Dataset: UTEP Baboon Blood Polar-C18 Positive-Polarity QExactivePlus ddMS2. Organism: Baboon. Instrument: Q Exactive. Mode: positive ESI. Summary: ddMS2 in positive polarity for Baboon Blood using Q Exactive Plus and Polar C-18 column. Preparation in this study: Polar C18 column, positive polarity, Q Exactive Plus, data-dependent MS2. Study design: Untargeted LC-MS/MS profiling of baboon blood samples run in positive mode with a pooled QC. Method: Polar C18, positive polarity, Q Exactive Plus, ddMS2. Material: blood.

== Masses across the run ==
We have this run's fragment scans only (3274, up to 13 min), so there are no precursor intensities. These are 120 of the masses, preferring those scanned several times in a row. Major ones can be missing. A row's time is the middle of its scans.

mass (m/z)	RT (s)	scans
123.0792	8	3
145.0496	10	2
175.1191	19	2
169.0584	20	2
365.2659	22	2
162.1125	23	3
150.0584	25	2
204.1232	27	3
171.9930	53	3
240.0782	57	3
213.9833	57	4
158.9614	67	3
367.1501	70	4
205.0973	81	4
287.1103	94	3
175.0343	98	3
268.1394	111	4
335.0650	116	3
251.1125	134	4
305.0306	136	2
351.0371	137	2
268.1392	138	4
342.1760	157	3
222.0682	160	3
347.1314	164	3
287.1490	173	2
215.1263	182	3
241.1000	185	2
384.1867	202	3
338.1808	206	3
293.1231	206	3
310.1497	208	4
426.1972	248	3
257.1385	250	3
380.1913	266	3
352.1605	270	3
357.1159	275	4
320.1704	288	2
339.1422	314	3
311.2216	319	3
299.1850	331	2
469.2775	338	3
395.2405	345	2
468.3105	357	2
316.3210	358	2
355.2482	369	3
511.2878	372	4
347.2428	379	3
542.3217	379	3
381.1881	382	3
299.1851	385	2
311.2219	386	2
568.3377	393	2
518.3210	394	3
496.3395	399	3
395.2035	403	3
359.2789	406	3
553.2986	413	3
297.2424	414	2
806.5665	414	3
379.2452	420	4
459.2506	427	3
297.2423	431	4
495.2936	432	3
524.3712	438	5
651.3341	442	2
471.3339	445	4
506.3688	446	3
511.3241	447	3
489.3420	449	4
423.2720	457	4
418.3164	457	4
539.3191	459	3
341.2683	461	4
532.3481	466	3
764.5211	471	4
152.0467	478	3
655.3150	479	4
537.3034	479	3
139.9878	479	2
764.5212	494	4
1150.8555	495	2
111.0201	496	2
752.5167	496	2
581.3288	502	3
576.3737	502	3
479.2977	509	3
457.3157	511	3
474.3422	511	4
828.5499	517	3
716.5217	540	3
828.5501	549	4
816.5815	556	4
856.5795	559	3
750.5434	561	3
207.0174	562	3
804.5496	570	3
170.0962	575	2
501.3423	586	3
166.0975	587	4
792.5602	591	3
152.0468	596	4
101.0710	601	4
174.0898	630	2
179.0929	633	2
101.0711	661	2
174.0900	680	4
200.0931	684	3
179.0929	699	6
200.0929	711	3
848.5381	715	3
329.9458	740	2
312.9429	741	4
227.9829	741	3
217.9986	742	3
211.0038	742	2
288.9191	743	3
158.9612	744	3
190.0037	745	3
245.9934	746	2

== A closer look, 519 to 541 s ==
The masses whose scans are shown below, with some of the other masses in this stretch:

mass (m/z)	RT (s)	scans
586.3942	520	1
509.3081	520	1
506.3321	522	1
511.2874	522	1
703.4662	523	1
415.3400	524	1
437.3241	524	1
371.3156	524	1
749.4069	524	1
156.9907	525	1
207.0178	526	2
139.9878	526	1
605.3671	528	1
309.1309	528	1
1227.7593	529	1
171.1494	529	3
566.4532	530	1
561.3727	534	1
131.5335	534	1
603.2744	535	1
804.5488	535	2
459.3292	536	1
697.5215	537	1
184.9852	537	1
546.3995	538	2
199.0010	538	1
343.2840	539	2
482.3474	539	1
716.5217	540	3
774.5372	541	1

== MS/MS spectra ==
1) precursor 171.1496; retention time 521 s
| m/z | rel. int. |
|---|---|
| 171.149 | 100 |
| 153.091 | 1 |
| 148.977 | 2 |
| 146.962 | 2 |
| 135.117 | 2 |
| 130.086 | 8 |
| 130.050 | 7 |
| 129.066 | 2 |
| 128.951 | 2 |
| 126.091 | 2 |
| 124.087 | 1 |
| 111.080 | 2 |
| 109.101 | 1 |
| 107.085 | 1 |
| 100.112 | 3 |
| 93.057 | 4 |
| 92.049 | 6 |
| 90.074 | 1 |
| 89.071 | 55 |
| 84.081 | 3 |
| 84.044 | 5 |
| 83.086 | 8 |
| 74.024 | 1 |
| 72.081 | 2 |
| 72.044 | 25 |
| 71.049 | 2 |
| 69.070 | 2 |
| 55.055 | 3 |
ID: [M+H]+ of C9H18N2O; a weak lead is 3-Cyclohexyl-1,1-dimethylurea, CN(C)C(=O)NC1CCCCC1 or something close to it.
Possible structures for C9H18N2O [M+H]+ (probability):
- 3-Cyclohexyl-1,1-dimethylurea, CN(C)C(=O)NC1CCCCC1: 0.31
- something else: 0.69
Assigned peaks:
- 55.055 C4H7+ loss of C5H12N2O
- 69.070 C5H9+ loss of C4H10N2O
- 72.044 C3H6NO+ loss of C6H13N
- 83.086 C6H11+ loss of C3H8N2O
- 84.044 C4H6NO+ loss of C5H13N
- 84.081 C5H10N+ loss of C4H9NO
- 89.071 C3H9N2O+ loss of C6H10
- 92.049 C6H6N+
- 100.112 C6H14N+ loss of C3H5NO
- 171.149 precursor

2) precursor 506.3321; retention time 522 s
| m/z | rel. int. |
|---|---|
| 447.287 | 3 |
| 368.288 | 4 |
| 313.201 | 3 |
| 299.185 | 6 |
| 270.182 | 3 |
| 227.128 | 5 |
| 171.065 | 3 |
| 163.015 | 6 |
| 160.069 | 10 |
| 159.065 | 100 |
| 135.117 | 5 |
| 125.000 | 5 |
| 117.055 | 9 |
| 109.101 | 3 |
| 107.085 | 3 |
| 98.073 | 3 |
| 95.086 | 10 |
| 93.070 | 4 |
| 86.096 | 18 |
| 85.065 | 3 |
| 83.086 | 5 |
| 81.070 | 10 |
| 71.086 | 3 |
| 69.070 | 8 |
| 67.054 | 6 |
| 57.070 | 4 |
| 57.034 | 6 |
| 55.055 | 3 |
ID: Low-mass fragments fit 159.065 C7H11O4+, 135.117 C10H15+, 117.055 C5H9O3+, 95.086 C7H11+, 86.096 C5H12N+, 81.070 C6H9+, 69.070 C5H9+, 67.054 C5H7+, 57.034 C3H5O+. Formula: undetermined. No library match.

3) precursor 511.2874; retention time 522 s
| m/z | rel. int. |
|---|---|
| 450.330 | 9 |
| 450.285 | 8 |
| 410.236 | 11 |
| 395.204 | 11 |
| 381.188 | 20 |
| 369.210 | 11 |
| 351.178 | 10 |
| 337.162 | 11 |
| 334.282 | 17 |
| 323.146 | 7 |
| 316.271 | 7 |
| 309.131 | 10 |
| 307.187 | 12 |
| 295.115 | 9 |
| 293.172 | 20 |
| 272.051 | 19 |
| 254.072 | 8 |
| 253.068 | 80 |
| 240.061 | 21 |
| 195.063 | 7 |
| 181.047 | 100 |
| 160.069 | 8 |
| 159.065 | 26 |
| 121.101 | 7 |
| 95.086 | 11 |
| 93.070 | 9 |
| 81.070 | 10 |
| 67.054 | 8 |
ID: Low-mass fragments fit 159.065 C7H11O4+, 121.101 C9H13+, 95.086 C7H11+, 93.070 C7H9+, 81.070 C6H9+, 67.054 C5H7+. Formula: undetermined. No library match.

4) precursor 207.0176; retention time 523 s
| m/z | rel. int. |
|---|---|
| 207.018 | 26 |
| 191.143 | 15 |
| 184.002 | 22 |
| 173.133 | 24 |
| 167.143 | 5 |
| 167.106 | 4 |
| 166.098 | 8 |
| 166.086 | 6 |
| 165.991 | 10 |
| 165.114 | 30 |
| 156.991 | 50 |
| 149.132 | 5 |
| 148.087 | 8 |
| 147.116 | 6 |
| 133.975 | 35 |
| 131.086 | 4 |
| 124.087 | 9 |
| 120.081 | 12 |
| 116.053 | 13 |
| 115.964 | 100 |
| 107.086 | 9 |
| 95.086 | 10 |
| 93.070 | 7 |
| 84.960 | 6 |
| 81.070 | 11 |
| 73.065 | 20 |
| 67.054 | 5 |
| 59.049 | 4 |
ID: Formula: undetermined. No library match.

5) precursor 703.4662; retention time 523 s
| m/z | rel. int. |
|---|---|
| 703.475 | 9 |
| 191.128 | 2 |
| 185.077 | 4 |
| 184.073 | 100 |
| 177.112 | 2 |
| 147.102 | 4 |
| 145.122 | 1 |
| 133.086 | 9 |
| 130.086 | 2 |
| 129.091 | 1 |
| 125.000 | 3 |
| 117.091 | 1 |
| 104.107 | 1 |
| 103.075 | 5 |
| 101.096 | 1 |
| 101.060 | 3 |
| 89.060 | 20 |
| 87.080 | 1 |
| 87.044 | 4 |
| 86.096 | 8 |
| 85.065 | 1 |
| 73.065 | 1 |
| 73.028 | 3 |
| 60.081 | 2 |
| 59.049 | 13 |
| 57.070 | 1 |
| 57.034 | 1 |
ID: Low-mass fragments fit 133.086 C6H13O3+, 103.075 C5H11O2+, 89.060 C4H9O2+, 86.096 C5H12N+, 59.049 C3H7O+. Often a marker: 89.060 (polyethylene glycol unit); isomers are possible. Candidate ion formulas, none certain: C36H68N2O9P+ 0.14. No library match.

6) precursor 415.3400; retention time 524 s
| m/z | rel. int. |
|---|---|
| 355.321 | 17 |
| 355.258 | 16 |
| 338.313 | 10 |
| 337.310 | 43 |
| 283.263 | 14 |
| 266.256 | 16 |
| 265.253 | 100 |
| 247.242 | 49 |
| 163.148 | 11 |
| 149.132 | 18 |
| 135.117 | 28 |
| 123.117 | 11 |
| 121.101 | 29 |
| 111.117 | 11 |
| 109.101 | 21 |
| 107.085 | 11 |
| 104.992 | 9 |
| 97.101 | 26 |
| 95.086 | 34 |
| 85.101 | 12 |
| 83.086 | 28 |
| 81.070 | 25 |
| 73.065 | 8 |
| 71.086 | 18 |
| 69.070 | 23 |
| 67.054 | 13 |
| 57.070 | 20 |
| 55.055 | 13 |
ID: Low-mass fragments fit 163.148 C12H19+, 149.132 C11H17+, 135.117 C10H15+, 123.117 C9H15+, 121.101 C9H13+, 111.117 C8H15+, 109.101 C8H13+, 107.085 C8H11+, 97.101 C7H13+, 95.086 C7H11+, 85.101 C6H13+, 83.086 C6H11+, 81.070 C6H9+, 73.065 C4H9O+, 71.086 C5H11+, 69.070 C5H9+, 67.054 C5H7+, 57.070 C4H9+, 55.055 C4H7+. Candidate ion formulas, none certain: C24H47O5+ 0.28. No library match.

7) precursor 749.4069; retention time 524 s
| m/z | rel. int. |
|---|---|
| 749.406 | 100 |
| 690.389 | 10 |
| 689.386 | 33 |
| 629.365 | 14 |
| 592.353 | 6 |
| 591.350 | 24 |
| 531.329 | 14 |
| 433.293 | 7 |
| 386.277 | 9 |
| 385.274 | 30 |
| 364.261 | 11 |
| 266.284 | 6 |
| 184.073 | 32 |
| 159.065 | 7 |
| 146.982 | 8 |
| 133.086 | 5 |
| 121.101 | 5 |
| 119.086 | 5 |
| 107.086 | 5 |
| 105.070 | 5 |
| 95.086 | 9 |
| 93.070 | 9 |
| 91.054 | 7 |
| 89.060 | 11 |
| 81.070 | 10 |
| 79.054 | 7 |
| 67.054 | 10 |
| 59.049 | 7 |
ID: Mass differences fit C2H4O2 to 689.386. Low-mass fragments fit 159.065 C7H11O4+, 133.086 C6H13O3+, 121.101 C9H13+, 119.086 C9H11+, 107.086 C8H11+, 105.070 C8H9+, 95.086 C7H11+, 93.070 C7H9+, 91.054 C7H7+, 89.060 C4H9O2+, 81.070 C6H9+, 79.054 C6H7+, 67.054 C5H7+, 59.049 C3H7O+. Often a marker: 91.054 (benzyl or tropylium), 89.060 (polyethylene glycol unit); isomers are possible. Formula: undetermined. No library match.

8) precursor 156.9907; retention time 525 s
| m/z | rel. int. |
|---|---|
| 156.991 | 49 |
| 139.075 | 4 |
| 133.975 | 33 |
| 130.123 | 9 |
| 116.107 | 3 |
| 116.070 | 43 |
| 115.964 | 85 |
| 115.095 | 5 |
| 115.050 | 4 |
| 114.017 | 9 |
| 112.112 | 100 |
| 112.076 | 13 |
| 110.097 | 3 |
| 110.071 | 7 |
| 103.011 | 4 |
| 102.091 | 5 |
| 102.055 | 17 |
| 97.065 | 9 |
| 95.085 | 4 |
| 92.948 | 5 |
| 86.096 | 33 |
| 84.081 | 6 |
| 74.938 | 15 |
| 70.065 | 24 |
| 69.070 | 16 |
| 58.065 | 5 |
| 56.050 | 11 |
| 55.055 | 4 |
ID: Formula: undetermined. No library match.

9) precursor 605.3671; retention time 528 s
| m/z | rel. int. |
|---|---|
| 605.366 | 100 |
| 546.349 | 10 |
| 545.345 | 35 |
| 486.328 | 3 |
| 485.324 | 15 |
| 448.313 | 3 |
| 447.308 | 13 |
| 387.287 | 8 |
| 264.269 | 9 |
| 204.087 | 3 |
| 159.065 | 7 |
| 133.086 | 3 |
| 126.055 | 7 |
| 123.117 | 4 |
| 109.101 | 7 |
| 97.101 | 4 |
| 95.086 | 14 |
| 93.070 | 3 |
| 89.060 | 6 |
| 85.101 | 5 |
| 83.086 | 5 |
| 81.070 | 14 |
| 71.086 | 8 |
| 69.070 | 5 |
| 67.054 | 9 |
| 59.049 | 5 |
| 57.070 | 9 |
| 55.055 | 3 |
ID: Mass differences fit C2H4O2 to 545.345. Low-mass fragments fit 159.065 C7H11O4+, 133.086 C6H13O3+, 126.055 C6H8NO2+, 123.117 C9H15+, 109.101 C8H13+, 97.101 C7H13+, 95.086 C7H11+, 93.070 C7H9+, 89.060 C4H9O2+, 85.101 C6H13+, 83.086 C6H11+, 81.070 C6H9+, 71.086 C5H11+, 69.070 C5H9+, 67.054 C5H7+, 59.049 C3H7O+, 57.070 C4H9+, 55.055 C4H7+. Often a marker: 89.060 (polyethylene glycol unit); isomers are possible. Formula: undetermined. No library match.

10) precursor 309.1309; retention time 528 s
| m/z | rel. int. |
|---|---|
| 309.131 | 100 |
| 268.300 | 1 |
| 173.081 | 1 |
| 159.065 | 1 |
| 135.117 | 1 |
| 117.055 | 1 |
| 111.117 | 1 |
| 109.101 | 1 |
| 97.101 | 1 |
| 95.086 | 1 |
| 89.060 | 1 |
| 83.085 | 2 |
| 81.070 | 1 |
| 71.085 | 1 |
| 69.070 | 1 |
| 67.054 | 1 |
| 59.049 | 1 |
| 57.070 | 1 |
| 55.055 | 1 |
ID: Ion formula probably C14H22NaO6+. The call may need more than this one scan.
Assigned peaks:
- 55.055 C4H7+
- 57.070 C4H9+
- 59.049 C3H7O+
- 67.054 C5H7+
- 69.070 C5H9+
- 71.085 C5H11+
- 81.070 C6H9+
- 83.085 C6H11+
- 89.060 C4H9O2+
- 95.086 C7H11+
- 97.101 C7H13+
- 109.101 C8H13+
- 111.117 C8H15+ loss of C6H7NaO6
- 117.055 C5H9O3+ loss of C9H13NaO3
- 135.117 C10H15+ loss of C4H7NaO6
- 159.065 C7H11O4+ loss of C7H11NaO2
- 173.081 C8H13O4+ loss of C6H9NaO2
- 309.131 precursor

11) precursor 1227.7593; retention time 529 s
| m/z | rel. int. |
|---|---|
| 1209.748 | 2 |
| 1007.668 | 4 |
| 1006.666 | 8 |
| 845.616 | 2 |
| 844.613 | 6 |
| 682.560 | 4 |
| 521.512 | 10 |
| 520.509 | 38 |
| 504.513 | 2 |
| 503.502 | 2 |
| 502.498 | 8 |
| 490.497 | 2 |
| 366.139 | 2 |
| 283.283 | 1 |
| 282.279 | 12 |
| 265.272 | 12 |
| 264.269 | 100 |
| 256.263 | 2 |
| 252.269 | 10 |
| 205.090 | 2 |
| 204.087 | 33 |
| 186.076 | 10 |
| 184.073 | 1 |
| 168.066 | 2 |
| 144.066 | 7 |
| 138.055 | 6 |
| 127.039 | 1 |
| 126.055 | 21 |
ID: Ion C60H111N2O23+, likely [M+H]+ of C60H110N2O23; structure open.
Possible structures for C60H110N2O23 [M+H]+ (probability):
- Gb4Cer d18:1/16:0, CCCCCCCCCCCCCC=CC(O)C(COC1OC(CO)C(OC2OC(CO)C(OC3OC(CO)C(O)C(OC4OC(CO)C(O)C(O)C4NC(C)=O)C3O)C(O)C2O)C(O)C1O)NC(=O)CCCCCCCCCCCCCCC: 0.22
- iGb4Cer d18:1/16:0, CCCCCCCCCCCCCC=CC(O)C(COC1OC(CO)C(OC2OC(CO)C(O)C(OC3OC(CO)C(O)C(OC4OC(CO)C(O)C(O)C4NC(C)=O)C3O)C2O)C(O)C1O)NC(=O)CCCCCCCCCCCCCCC: 0.04
- CCCCCCCCCCCCCC=CC(O)C(COC1OC(CO)C(OC2OC(CO)C(OC3OC(CO)C(O)C(O)C3NC(C)=O)C(OC3OC(CO)C(O)C(O)C3O)C2O)C(O)C1O)NC(=O)CCCCCCCCCCCCCCC: 0.04
- CCCCCCCCCCCCCC=CC(O)C(COC1OC(CO)C(OC2OC(COC3OC(CO)C(O)C(O)C3NC(C)=O)C(O)C(OC3OC(CO)C(O)C(O)C3O)C2O)C(O)C1O)NC(=O)CCCCCCCCCCCCCCC: 0.04
- something else: 0.66
Assigned peaks:
- 126.055 C6H8NO2+
- 138.055 C7H8NO2+
- 144.066 C6H10NO3+
- 186.076 C8H12NO4+
- 204.087 C8H14NO5+
- 252.269 C17H34N+
- 264.269 C18H34N+
- 282.279 C18H36NO+
- 502.498 C34H64NO+
- 844.613 C46H86NO12+
- 1006.666 C52H96NO17+

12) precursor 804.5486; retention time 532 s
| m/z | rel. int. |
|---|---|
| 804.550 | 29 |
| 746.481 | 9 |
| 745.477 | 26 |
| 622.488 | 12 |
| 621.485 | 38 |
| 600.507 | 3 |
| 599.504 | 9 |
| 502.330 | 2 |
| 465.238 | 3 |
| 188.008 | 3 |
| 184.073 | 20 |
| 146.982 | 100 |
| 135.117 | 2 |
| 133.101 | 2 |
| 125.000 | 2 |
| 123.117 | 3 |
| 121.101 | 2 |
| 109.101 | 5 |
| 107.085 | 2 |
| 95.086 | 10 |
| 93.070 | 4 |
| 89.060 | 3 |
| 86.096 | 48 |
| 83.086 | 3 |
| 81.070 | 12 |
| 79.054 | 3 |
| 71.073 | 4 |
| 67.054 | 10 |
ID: A weak lead: PC 36:4, C44H80NO8P, [M+Na]+.
Assigned peaks:
- 67.054 C5H7+
- 81.070 C6H9+
- 86.096 C5H12N+
- 95.086 C7H11+
- 109.101 C8H13+
- 146.982 C2H5NaO4P+
- 599.504 C39H67O4+
- 745.477 C41H71NaO8P+ loss of C3H9N
- 804.550 precursor

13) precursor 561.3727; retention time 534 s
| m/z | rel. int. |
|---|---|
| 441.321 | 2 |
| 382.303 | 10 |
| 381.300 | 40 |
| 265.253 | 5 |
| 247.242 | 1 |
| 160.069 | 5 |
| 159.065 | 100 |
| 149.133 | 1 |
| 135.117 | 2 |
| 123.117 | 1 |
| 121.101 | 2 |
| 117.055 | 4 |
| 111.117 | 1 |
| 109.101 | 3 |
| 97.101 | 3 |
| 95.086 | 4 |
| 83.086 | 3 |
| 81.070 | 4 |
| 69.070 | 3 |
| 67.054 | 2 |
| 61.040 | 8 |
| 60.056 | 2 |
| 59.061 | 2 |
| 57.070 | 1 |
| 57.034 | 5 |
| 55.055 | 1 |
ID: Low-mass fragments fit 159.065 C7H11O4+, 57.034 C3H5O+. Formula: undetermined. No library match.

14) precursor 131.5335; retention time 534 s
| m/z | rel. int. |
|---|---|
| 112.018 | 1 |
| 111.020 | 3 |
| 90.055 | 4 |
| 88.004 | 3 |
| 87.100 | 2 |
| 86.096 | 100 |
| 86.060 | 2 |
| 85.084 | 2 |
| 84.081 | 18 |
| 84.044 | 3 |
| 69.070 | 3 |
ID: Formula: undetermined. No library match.

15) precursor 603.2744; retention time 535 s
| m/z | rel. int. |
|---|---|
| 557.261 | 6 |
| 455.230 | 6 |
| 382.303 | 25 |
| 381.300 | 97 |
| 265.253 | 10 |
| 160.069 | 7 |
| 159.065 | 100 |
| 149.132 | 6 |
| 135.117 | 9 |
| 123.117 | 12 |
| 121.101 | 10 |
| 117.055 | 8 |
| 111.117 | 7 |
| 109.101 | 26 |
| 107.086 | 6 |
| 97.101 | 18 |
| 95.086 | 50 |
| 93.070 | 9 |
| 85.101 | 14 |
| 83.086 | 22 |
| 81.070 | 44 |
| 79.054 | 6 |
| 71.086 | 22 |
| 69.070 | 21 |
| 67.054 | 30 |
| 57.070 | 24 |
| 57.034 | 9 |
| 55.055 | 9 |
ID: Low-mass fragments fit 159.065 C7H11O4+, 149.132 C11H17+, 135.117 C10H15+, 123.117 C9H15+, 121.101 C9H13+, 117.055 C5H9O3+, 111.117 C8H15+, 109.101 C8H13+, 107.086 C8H11+, 97.101 C7H13+, 95.086 C7H11+, 93.070 C7H9+, 85.101 C6H13+, 83.086 C6H11+, 81.070 C6H9+, 79.054 C6H7+, 71.086 C5H11+, 69.070 C5H9+, 67.054 C5H7+, 57.070 C4H9+, 57.034 C3H5O+, 55.055 C4H7+. Formula: undetermined. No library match.

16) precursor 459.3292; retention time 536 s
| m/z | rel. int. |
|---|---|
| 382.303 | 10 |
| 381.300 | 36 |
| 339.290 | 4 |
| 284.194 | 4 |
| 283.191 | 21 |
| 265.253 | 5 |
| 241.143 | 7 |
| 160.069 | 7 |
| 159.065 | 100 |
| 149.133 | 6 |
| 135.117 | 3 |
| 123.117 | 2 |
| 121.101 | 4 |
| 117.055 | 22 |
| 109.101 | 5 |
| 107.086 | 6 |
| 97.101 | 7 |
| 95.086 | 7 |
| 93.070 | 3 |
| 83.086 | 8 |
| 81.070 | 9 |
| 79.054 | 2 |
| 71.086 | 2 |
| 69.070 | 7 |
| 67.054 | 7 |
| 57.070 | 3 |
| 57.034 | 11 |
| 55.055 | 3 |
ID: Ion formula probably C25H47O7+.
Assigned peaks:
- 57.034 C3H5O+
- 67.054 C5H7+
- 69.070 C5H9+
- 81.070 C6H9+
- 83.086 C6H11+
- 95.086 C7H11+
- 97.101 C7H13+
- 107.086 C8H11+
- 109.101 C8H13+
- 117.055 C5H9O3+
- 121.101 C9H13+
- 149.133 C11H17+
- 159.065 C7H11O4+
- 241.143 C13H21O4+
- 265.253 C18H33O+ loss of C7H14O6
- 283.191 C16H27O4+ loss of C9H20O3
- 381.300 C23H41O4+ loss of C2H6O3

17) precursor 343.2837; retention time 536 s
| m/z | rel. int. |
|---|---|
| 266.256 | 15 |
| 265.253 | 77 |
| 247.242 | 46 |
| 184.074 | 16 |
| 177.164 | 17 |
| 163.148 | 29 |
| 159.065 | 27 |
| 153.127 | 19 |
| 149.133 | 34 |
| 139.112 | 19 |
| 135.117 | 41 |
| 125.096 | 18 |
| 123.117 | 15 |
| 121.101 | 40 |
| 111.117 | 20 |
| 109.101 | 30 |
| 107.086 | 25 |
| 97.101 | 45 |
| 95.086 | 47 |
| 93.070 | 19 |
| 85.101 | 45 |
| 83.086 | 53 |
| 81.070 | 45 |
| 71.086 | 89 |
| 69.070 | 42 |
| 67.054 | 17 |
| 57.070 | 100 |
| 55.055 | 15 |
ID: [M+H]+ of C20H38O4; a weak lead is 9-acetyloxyoctadecanoic acid, CCCCCCCCCC(CCCCCCCC(=O)O)OC(C)=O or something close to it.
Possible structures for C20H38O4 [M+H]+ (probability):
- 9-acetyloxyoctadecanoic acid, CCCCCCCCCC(CCCCCCCC(=O)O)OC(C)=O: 0.05
- 12-acetyloxyoctadecanoic acid, CCCCCCC(CCCCCCCCCCC(=O)O)OC(C)=O: 0.05
- 8-acetyloxyoctadecanoic acid, CCCCCCCCCCC(CCCCCCC(=O)O)OC(C)=O: 0.05
- 10-acetyloxyoctadecanoic acid, CCCCCCCCC(CCCCCCCCC(=O)O)OC(C)=O: 0.03
- something else: 0.82
Assigned peaks:
- 55.055 C4H7+
- 57.070 C4H9+
- 67.054 C5H7+
- 69.070 C5H9+
- 71.086 C5H11+
- 81.070 C6H9+
- 83.086 C6H11+
- 85.101 C6H13+
- 93.070 C7H9+
- 95.086 C7H11+
- 97.101 C7H13+
- 107.086 C8H11+
- 109.101 C8H13+
- 111.117 C8H15+
- 121.101 C9H13+
- 123.117 C9H15+
- 125.096 C8H13O+
- 135.117 C10H15+
- 139.112 C9H15O+
- 149.133 C11H17+
- 153.127 C10H17O+ loss of C10H22O3
- 159.065 C7H11O4+ loss of C13H28
- 163.148 C12H19+
- 177.164 C13H21+
- 247.242 C18H31+
- 265.253 C18H33O+ loss of C2H6O3

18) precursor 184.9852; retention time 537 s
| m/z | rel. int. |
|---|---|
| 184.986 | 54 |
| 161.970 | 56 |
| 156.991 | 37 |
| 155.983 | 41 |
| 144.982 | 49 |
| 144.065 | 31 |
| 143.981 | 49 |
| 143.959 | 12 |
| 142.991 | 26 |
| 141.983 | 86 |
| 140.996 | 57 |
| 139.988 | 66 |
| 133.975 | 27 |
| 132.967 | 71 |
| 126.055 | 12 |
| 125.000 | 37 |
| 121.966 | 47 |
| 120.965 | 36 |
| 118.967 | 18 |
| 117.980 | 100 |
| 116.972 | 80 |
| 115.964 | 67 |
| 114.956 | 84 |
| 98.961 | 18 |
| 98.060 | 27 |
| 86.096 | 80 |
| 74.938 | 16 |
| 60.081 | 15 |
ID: Reads as inorganic or metal-containing ion.

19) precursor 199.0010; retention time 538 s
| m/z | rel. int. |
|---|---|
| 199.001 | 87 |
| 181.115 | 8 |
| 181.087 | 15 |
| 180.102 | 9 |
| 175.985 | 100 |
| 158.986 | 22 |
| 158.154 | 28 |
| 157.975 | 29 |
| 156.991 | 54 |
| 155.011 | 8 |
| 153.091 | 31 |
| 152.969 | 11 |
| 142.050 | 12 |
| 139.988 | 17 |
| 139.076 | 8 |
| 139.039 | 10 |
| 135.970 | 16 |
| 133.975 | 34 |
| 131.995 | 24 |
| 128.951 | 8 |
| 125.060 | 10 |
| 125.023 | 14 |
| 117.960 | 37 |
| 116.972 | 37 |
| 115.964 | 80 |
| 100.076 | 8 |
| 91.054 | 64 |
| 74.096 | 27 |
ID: Reads as inorganic or metal-containing ion. A better scan would help confirm this.

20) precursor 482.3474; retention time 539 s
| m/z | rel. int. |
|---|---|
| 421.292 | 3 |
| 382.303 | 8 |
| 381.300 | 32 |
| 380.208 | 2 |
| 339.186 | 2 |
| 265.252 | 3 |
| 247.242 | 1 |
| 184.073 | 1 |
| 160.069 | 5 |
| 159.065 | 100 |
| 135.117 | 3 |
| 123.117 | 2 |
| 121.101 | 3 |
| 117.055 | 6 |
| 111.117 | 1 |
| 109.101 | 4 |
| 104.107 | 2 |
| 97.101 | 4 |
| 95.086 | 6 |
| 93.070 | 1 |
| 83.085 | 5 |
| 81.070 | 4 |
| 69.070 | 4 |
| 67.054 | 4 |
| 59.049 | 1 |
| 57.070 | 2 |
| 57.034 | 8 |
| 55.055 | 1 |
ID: Ion formula probably C27H48NO6+.
Assigned peaks:
- 57.034 C3H5O+
- 83.085 C6H11+
- 95.086 C7H11+
- 117.055 C5H9O3+
- 159.065 C7H11O4+
- 381.300 C23H41O4+ loss of C4H7NO2

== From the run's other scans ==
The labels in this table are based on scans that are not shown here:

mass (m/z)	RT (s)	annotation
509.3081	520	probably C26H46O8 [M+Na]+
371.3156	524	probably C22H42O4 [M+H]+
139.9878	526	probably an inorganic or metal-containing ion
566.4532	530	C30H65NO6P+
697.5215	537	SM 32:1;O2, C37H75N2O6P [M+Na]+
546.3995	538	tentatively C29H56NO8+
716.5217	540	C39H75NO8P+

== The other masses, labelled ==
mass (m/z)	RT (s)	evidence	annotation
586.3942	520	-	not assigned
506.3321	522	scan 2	not assigned
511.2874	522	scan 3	not assigned
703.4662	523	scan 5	not assigned
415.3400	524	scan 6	not assigned
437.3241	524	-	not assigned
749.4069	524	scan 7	not assigned
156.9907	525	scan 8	not assigned
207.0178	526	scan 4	not assigned
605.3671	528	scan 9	not assigned
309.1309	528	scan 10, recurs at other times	tentatively C14H22NaO6+ (perhaps background, or a peak's tail)
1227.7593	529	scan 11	probably C60H110N2O23 [M+H]+
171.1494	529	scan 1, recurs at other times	tentatively 3-Cyclohexyl-1,1-dimethylurea or an isomer, C9H18N2O [M+H]+ (perhaps background, or a peak's tail)
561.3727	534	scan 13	not assigned
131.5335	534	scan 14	not assigned
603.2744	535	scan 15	not assigned
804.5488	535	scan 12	tentatively PC 36:4, C44H80NO8P [M+Na]+
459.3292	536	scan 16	tentatively C25H47O7+
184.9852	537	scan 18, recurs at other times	probably an inorganic or metal-containing ion (perhaps background, or a peak's tail)
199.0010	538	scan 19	probably an inorganic or metal-containing ion
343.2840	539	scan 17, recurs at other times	tentatively 9-acetyloxyoctadecanoic acid or an isomer, C20H38O4 [M+H]+ (perhaps background, or a peak's tail)
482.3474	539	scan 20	tentatively C27H48NO6+
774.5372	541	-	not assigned